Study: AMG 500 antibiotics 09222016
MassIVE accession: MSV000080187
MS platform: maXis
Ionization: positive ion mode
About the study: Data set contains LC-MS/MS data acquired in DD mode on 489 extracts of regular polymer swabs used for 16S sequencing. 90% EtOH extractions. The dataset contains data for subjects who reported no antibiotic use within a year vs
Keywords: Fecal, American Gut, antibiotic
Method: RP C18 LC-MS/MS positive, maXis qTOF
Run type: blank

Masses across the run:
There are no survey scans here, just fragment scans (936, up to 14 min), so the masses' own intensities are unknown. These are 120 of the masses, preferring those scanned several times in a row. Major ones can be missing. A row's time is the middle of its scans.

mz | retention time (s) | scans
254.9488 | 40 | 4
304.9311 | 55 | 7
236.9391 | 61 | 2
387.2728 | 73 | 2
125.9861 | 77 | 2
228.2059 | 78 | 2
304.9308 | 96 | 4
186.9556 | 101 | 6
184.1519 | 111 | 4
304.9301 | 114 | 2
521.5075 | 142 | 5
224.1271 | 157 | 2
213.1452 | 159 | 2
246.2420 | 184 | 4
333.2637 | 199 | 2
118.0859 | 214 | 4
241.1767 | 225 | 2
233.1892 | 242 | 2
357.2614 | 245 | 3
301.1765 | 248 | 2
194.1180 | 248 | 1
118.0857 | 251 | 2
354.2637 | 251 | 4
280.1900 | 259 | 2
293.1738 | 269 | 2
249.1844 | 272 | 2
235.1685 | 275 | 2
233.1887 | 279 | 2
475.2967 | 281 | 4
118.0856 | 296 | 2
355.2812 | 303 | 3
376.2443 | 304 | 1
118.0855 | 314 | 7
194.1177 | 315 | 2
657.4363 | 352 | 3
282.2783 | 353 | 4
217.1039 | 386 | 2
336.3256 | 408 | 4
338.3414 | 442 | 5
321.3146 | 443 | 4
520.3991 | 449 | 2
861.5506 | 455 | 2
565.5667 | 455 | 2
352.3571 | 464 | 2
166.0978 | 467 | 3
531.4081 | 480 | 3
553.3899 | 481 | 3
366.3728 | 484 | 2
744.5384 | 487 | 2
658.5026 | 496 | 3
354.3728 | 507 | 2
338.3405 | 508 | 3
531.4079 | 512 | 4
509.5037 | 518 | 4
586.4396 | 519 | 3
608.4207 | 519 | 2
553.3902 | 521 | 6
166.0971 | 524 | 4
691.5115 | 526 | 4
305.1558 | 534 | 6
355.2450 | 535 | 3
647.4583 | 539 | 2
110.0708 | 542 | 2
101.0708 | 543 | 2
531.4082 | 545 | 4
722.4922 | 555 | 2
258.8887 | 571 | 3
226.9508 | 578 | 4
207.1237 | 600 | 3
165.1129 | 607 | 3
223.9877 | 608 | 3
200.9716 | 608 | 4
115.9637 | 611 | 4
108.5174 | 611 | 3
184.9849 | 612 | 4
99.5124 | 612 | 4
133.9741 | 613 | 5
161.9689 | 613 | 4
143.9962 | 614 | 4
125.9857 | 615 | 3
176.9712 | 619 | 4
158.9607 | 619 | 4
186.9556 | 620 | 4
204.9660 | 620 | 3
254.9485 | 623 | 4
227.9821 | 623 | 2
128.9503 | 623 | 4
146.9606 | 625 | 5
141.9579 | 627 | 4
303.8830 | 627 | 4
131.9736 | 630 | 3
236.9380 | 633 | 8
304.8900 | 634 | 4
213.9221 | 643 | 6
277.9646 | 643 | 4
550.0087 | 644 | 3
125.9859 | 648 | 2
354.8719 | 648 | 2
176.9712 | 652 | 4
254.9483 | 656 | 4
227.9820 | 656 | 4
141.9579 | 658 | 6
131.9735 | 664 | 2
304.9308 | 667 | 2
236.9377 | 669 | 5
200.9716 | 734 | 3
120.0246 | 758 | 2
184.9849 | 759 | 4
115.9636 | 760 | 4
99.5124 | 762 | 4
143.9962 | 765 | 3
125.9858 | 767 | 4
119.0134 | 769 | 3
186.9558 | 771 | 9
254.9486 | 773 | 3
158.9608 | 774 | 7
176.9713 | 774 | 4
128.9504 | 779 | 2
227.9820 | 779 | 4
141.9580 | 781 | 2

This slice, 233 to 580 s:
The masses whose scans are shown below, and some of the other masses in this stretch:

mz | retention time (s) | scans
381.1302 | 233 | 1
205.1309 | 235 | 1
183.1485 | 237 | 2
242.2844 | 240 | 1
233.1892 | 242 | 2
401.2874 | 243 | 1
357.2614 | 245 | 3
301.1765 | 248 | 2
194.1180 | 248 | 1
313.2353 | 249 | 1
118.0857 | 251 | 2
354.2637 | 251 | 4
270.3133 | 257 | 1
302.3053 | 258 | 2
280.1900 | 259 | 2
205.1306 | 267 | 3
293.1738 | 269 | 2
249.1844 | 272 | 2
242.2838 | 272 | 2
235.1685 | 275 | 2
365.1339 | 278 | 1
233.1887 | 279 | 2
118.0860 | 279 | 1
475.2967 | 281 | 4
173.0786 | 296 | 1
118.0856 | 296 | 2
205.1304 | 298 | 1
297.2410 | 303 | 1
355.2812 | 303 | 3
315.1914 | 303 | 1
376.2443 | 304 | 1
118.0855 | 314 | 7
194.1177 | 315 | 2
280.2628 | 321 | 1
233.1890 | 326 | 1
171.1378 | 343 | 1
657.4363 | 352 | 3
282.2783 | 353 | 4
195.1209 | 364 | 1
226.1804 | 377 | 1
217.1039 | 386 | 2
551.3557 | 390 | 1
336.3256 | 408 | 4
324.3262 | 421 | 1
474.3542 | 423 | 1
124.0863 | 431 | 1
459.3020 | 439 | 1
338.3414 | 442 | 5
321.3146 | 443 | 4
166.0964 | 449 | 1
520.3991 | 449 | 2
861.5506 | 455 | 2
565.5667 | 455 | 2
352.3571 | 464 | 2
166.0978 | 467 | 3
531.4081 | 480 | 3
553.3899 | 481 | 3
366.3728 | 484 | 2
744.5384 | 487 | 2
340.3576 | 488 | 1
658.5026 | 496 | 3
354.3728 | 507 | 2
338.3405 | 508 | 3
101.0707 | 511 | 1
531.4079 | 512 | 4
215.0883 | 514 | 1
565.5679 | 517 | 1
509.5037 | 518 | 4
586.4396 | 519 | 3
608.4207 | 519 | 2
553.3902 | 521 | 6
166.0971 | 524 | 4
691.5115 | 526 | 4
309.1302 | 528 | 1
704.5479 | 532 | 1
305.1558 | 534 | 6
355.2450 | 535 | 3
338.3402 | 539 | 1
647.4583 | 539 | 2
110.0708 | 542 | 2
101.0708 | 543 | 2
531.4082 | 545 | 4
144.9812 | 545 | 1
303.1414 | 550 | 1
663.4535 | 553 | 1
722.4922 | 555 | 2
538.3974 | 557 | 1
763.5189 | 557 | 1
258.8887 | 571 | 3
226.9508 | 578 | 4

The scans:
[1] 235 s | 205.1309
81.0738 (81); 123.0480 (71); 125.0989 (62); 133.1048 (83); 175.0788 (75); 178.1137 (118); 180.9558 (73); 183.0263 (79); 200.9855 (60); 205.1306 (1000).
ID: Best ion formula, uncertain: C10H18N2NaO+. This scan alone may not settle the call.

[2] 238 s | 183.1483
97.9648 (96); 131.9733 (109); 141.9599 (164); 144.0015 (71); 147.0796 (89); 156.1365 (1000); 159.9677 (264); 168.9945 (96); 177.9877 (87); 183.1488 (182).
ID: Best ion formula, uncertain: C10H19N2O+. This scan alone may not settle the call. Much of the strong signal is not assigned to this ion.

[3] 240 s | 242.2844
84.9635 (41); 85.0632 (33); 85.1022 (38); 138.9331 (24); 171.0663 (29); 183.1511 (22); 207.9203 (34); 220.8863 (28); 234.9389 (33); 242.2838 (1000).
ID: Ion formula C16H36N+; adduct and structure open.

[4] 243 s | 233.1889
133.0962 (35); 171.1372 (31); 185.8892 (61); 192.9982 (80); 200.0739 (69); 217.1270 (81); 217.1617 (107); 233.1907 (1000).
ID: Ion formula C16H25O+; adduct and structure open. This scan alone may not settle the call.

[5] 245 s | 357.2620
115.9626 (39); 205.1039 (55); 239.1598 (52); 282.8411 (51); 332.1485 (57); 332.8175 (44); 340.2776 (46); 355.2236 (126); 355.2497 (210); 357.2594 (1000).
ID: Best ion formula, uncertain: C18H38NaO5+. This ion alone may not settle the call.

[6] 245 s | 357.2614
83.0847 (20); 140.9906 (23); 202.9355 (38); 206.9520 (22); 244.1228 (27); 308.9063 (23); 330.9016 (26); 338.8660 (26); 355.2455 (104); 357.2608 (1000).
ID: Ion formula C18H38NaO5+; adduct and structure open. This ion alone may not settle the call.

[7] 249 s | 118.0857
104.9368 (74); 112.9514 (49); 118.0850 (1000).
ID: Best ion formula, uncertain: C5H12NO2+. This scan alone may not settle the call.

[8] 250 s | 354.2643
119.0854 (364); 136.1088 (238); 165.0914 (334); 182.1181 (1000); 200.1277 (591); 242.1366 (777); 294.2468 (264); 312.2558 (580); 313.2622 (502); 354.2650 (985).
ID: Ion formula C20H36NO4+; adduct and structure open.

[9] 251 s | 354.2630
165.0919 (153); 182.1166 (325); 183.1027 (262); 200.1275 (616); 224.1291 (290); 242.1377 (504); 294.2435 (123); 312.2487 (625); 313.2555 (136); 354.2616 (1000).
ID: Best ion formula, uncertain: C20H36NO4+. This scan alone may not settle the call.
Annotated peaks: m/z 354.2616 precursor; m/z 294.2435 C18H32NO2+ (loss of C2H4O2); m/z 242.1377 C12H20NO4+; m/z 224.1291 C12H18NO3+; m/z 200.1275 C10H18NO3+; m/z 183.1027 C10H15O3+; m/z 182.1166 C10H16NO2+; m/z 165.0919 C10H13O2+

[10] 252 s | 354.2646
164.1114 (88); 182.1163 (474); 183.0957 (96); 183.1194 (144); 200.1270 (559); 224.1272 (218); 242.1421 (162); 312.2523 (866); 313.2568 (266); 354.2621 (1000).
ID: Ion formula C20H36NO4+; adduct and structure open. This scan alone may not settle the call.
Annotated peaks: m/z 354.2621 precursor; m/z 312.2523 C18H34NO3+ (loss of C2H2O); m/z 224.1272 C12H18NO3+; m/z 200.1270 C10H18NO3+; m/z 182.1163 C10H16NO2+

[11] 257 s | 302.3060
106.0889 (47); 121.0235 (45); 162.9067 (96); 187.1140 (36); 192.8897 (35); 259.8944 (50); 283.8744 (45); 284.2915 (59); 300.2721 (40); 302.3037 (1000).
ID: Best ion formula, uncertain: C18H40NO2+.

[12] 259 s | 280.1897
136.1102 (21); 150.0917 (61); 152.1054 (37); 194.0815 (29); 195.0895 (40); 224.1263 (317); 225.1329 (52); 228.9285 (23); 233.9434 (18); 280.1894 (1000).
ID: Ion formula C16H26NO3+; adduct and structure open. This scan alone may not settle the call.

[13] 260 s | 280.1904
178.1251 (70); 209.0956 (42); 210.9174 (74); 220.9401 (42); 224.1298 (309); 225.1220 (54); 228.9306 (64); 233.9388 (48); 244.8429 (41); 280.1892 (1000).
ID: Best ion formula, uncertain: C16H26NO3+.

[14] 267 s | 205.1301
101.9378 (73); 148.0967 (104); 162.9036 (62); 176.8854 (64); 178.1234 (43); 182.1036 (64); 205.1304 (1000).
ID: Best ion formula, uncertain: C10H18N2NaO+. This ion alone may not settle the call.

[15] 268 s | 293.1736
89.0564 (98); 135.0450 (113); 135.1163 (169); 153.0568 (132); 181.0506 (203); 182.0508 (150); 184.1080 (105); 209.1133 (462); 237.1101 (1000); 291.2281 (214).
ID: Ion formula C17H25O4+; adduct and structure open. This scan alone may not settle the call.

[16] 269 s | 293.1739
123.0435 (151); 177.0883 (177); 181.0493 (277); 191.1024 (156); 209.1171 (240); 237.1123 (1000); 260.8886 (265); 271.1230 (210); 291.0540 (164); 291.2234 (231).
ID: Best ion formula, uncertain: C17H25O4+.
Annotated peaks: m/z 237.1123 C13H17O4+ (loss of C4H8); m/z 209.1171 C12H17O3+ (loss of C5H8O); m/z 181.0493 C9H9O4+; m/z 123.0435 C7H7O2+

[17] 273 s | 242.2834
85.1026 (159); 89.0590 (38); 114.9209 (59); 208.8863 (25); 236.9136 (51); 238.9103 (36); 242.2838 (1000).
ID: Ion formula C16H36N+; adduct and structure open. This scan alone may not settle the call.

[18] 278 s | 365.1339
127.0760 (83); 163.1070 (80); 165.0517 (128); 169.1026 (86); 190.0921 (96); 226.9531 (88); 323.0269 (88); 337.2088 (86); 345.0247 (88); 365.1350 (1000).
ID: Best ion formula, uncertain: C20H22NaO5+. This ion alone may not settle the call.

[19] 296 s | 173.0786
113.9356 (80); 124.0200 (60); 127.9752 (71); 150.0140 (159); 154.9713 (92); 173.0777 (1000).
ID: Ion formula C6H14NaO4+; adduct and structure open. This ion alone may not settle the call.

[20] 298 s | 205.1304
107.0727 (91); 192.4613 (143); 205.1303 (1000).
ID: Best ion formula, uncertain: C10H18N2NaO+. This ion alone may not settle the call.

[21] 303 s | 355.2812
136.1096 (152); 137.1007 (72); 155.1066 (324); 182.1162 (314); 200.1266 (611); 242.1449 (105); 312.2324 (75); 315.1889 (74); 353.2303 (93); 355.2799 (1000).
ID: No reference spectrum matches. No formula scored well.

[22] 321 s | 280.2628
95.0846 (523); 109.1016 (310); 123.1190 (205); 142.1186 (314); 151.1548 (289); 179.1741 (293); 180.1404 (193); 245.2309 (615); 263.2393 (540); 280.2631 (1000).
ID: Ion formula C18H34NO+; adduct and structure open. Much of the strong signal is not assigned to this ion.

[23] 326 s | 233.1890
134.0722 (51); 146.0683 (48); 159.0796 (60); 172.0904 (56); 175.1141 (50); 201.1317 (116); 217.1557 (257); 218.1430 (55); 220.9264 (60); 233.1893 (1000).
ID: Ion formula C16H25O+; adduct and structure open. This scan alone may not settle the call.

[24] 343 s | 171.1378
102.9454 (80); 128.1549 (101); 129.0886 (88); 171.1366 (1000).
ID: C10H19O2+; most likely C10H18O2 as [M+H]+. No structure assigned.

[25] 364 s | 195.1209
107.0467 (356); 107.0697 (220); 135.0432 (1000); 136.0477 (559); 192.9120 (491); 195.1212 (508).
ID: Best ion formula, uncertain: C11H16NO2+. What was isolated is the M+1 isotope of that ion.

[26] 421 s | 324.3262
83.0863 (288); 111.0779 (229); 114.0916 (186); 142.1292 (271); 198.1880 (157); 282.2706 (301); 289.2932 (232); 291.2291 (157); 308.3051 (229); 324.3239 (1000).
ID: Best ion formula, uncertain: C21H42NO+.

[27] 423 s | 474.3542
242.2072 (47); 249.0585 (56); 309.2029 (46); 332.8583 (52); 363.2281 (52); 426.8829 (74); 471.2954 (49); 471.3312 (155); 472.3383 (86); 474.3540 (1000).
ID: Best ion formula, uncertain: C27H49NNaO4+. This ion alone may not settle the call.

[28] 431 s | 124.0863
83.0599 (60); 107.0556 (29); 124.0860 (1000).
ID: Ion formula C6H10N3+; adduct and structure open. Class: Diazines. This scan alone may not settle the call.
Annotated peaks: m/z 124.0860 precursor; m/z 83.0599 C4H7N2+ (loss of C2H3N)

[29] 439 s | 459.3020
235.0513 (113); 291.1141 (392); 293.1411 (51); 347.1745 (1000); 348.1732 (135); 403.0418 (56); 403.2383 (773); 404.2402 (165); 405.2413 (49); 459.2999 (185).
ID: C28H44O3P+; most likely C28H43O3P as [M+H]+. No structure assigned. Class: Benzene and substituted derivatives. This scan alone may not settle the call.
Annotated peaks: m/z 403.2383 C24H36O3P+ (loss of C4H8); m/z 347.1745 C20H28O3P+; m/z 291.1141 C16H20O3P+; m/z 235.0513 C12H12O3P+
Candidates for C28H43O3P [M+H]+, with the chance of each: bis(2,4-ditert-butylphenyl) hydrogen phosphite, CC(C)(C)c1ccc(OP(O)Oc2ccc(C(C)(C)C)cc2C(C)(C)C)c(C(C)(C)C)c1, p=0.40; bis(3,5-ditert-butylphenyl) hydrogen phosphite, CC(C)(C)c1cc(OP(O)Oc2cc(C(C)(C)C)cc(C(C)(C)C)c2)cc(C(C)(C)C)c1, p=0.03; bis(3,4-ditert-butylphenyl) hydrogen phosphite, CC(C)(C)c1ccc(OP(O)Oc2ccc(C(C)(C)C)c(C(C)(C)C)c2)cc1C(C)(C)C, p=0.03; none of these, p=0.54

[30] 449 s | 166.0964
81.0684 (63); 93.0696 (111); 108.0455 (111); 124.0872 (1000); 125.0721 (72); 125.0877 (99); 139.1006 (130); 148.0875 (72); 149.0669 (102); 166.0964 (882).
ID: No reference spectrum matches. Tentative formulas, best first: C8H12N3O+, score 0.86. The first would be C8H11N3O as [M+H]+. If C8H12N3O+: fragments: 148.0875 C8H10N3+, 124.0872 C6H10N3+, 93.0696 C7H9+.

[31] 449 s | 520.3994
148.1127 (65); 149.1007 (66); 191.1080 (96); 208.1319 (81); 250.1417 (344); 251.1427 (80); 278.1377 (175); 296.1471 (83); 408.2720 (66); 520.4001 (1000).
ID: Best ion formula, uncertain: C31H54NO5+.

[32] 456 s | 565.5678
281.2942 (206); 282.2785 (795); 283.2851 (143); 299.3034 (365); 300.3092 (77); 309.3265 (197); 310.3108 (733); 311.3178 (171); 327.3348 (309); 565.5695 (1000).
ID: [M+H]+ of C36H72N2O2; probably N-[2-(hexadecanoylamino)ethyl]octadecanamide, CCCCCCCCCCCCCCCCCC(=O)NCCNC(=O)CCCCCCCCCCCCCCC or a near isomer.
Annotated peaks: m/z 565.5695 precursor; m/z 327.3348 C20H43N2O+; m/z 310.3108 C20H40NO+; m/z 309.3265 C20H41N2+; m/z 282.2785 C18H36NO+; m/z 281.2942 C18H37N2+

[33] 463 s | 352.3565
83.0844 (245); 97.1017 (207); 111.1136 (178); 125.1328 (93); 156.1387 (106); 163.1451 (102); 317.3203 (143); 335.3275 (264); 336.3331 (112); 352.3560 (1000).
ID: Best ion formula, uncertain: C23H46NO+.

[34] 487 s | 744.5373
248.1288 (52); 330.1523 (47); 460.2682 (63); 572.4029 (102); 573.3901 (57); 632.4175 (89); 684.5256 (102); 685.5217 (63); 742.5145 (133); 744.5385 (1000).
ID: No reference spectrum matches. No formula scored well.

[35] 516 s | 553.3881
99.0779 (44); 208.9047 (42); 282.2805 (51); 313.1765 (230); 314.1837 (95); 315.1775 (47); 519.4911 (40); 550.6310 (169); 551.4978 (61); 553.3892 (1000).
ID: Best ion formula, uncertain: C30H58NaO5S+. This ion alone may not settle the call.

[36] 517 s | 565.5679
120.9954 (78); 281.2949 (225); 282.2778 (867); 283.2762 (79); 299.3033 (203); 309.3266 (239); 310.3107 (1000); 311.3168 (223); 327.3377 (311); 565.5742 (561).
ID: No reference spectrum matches. Tentative formulas, best first: C36H73N2O2+, score 0.70. The first would be C36H72N2O2 as [M+H]+. If C36H73N2O2+: assigned ions: 327.3377 C20H43N2O+, 310.3107 C20H40NO+, 309.3266 C20H41N2+, 282.2778 C18H36NO+, 281.2949 C18H37N2+.

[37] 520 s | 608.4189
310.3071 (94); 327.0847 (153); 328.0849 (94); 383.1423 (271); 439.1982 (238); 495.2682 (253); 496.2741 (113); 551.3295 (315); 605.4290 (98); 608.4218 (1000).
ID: Best ion formula, uncertain: C36H60NNaO3P+. This ion alone may not settle the call.

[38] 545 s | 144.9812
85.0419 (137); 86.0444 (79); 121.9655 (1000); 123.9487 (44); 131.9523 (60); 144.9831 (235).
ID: Best ion formula, uncertain: C2H7ClO3P+. Much of the strong signal is not assigned to this ion.

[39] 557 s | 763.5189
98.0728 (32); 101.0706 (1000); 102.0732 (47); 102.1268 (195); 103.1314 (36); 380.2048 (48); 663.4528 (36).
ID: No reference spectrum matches. No formula scored well.

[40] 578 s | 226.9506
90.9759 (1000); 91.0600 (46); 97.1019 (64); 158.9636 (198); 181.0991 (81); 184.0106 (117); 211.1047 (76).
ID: Reads as salt cluster ion. This scan alone may not settle the call.

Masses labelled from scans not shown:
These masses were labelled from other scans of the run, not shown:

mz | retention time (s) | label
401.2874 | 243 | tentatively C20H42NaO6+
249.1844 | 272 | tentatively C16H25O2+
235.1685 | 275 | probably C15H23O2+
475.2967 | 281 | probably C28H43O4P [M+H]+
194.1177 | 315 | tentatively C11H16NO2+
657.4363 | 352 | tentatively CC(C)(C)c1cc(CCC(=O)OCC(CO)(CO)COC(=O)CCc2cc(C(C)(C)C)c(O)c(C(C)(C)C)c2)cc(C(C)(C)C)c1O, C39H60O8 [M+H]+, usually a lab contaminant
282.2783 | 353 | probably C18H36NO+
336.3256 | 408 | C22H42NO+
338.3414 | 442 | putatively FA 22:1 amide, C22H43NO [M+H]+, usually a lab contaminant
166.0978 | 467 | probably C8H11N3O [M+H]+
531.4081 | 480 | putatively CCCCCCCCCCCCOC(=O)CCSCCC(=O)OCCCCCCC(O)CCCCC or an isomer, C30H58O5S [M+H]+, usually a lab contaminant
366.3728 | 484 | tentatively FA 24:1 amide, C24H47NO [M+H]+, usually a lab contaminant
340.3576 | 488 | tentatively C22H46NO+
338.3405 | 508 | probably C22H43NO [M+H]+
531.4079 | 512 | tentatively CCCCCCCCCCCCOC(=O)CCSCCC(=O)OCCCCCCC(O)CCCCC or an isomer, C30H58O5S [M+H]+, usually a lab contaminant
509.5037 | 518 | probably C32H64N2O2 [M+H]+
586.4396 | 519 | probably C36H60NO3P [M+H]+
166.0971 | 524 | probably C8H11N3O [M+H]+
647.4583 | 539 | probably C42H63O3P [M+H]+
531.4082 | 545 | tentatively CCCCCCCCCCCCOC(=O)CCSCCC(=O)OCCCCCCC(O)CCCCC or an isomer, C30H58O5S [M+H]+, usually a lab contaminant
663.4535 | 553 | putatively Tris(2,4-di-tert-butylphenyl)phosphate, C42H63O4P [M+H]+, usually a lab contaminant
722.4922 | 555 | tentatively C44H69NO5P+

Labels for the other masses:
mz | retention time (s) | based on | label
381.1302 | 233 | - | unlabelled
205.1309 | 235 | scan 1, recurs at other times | tentatively C10H18N2NaO+ (perhaps background, or a peak's tail)
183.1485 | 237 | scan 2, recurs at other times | tentatively C10H19N2O+ (the spectrum may be mixed) (perhaps background, or a peak's tail)
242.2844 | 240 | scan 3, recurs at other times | probably C16H36N+ (perhaps background, or a peak's tail)
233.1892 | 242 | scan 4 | probably C16H25O+
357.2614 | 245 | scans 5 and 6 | tentatively C18H38NaO5+
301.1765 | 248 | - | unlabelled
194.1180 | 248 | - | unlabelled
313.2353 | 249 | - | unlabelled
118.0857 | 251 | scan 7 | tentatively C5H12NO2+
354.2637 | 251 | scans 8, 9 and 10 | probably C20H36NO4+
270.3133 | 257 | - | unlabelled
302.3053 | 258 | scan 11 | tentatively C18H40NO2+
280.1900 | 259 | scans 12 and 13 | probably C16H26NO3+
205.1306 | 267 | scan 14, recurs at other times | tentatively C10H18N2NaO+ (perhaps background, or a peak's tail)
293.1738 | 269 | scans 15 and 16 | probably C17H25O4+
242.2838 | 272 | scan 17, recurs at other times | probably C16H36N+ (perhaps background, or a peak's tail)
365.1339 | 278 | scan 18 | tentatively C20H22NaO5+
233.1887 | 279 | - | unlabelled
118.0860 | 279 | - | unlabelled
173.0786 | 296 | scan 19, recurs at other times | probably C6H14NaO4+ (perhaps background, or a peak's tail)
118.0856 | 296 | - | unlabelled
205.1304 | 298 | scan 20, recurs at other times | tentatively C10H18N2NaO+ (perhaps background, or a peak's tail)
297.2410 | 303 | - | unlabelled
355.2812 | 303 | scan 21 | unlabelled
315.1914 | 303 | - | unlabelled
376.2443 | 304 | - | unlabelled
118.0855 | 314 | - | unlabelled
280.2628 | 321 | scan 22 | probably C18H34NO+ (the spectrum may be mixed)
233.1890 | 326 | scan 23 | probably C16H25O+
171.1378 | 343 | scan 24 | probably C10H18O2 [M+H]+
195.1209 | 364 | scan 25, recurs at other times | perhaps an isotope peak of C11H16NO2+ (perhaps background, or a peak's tail)
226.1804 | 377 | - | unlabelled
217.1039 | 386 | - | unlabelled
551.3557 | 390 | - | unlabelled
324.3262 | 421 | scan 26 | tentatively C21H42NO+
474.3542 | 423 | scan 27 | tentatively C27H49NNaO4+
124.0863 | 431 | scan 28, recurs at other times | probably C6H10N3+ (perhaps background, or a peak's tail)
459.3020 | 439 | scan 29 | probably C28H43O3P [M+H]+
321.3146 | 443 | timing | probably [M+H-NH3]+ of the molecule that gives 338.3414 (putatively FA 22:1 amide), usually a lab contaminant
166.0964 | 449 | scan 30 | unlabelled
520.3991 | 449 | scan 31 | tentatively C31H54NO5+
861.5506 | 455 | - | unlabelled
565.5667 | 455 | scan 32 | likely N-[2-(hexadecanoylamino)ethyl]octadecanamide or an isomer, C36H72N2O2 [M+H]+, usually a lab contaminant
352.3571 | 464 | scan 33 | tentatively C23H46NO+
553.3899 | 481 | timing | probably [M+Na]+ of the molecule that gives 531.4081 (putatively CCCCCCCCCCCCOC(=O)CCSCCC(=O)OCCCCCCC(O)CCCCC or an isomer), usually a lab contaminant
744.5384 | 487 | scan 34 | unlabelled
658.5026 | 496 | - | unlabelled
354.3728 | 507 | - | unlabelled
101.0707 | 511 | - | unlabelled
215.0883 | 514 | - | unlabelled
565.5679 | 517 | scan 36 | unlabelled
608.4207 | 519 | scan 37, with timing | probably [M+Na]+ of the molecule that gives 586.4396 (C36H60NO3P)
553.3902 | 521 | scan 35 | tentatively C30H58NaO5S+
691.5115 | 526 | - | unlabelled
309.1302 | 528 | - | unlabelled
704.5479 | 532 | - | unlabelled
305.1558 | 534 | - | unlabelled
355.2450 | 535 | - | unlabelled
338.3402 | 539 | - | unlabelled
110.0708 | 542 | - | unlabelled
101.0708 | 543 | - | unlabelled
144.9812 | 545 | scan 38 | tentatively C2H7ClO3P+ (the spectrum may be mixed)
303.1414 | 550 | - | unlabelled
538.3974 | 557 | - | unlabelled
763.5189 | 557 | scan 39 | unlabelled
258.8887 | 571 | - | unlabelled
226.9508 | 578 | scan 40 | probably a salt cluster ion

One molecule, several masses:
- At 442 s, 2 masses probably come from one molecule, putatively FA 22:1 amide (C22H43NO), usually a lab contaminant: 338.3414 [M+H]+ and 321.3146 [M+H-NH3]+.
- At 480 s, 2 masses probably come from one molecule, putatively CCCCCCCCCCCCOC(=O)CCSCCC(=O)OCCCCCCC(O)CCCCC or an isomer (C30H58O5S), usually a lab contaminant: 531.4081 [M+H]+ and 553.3899 [M+Na]+.
- At 519 s, 2 masses probably come from one molecule, C36H60NO3P: 586.4396 [M+H]+ and 608.4207 [M+Na]+.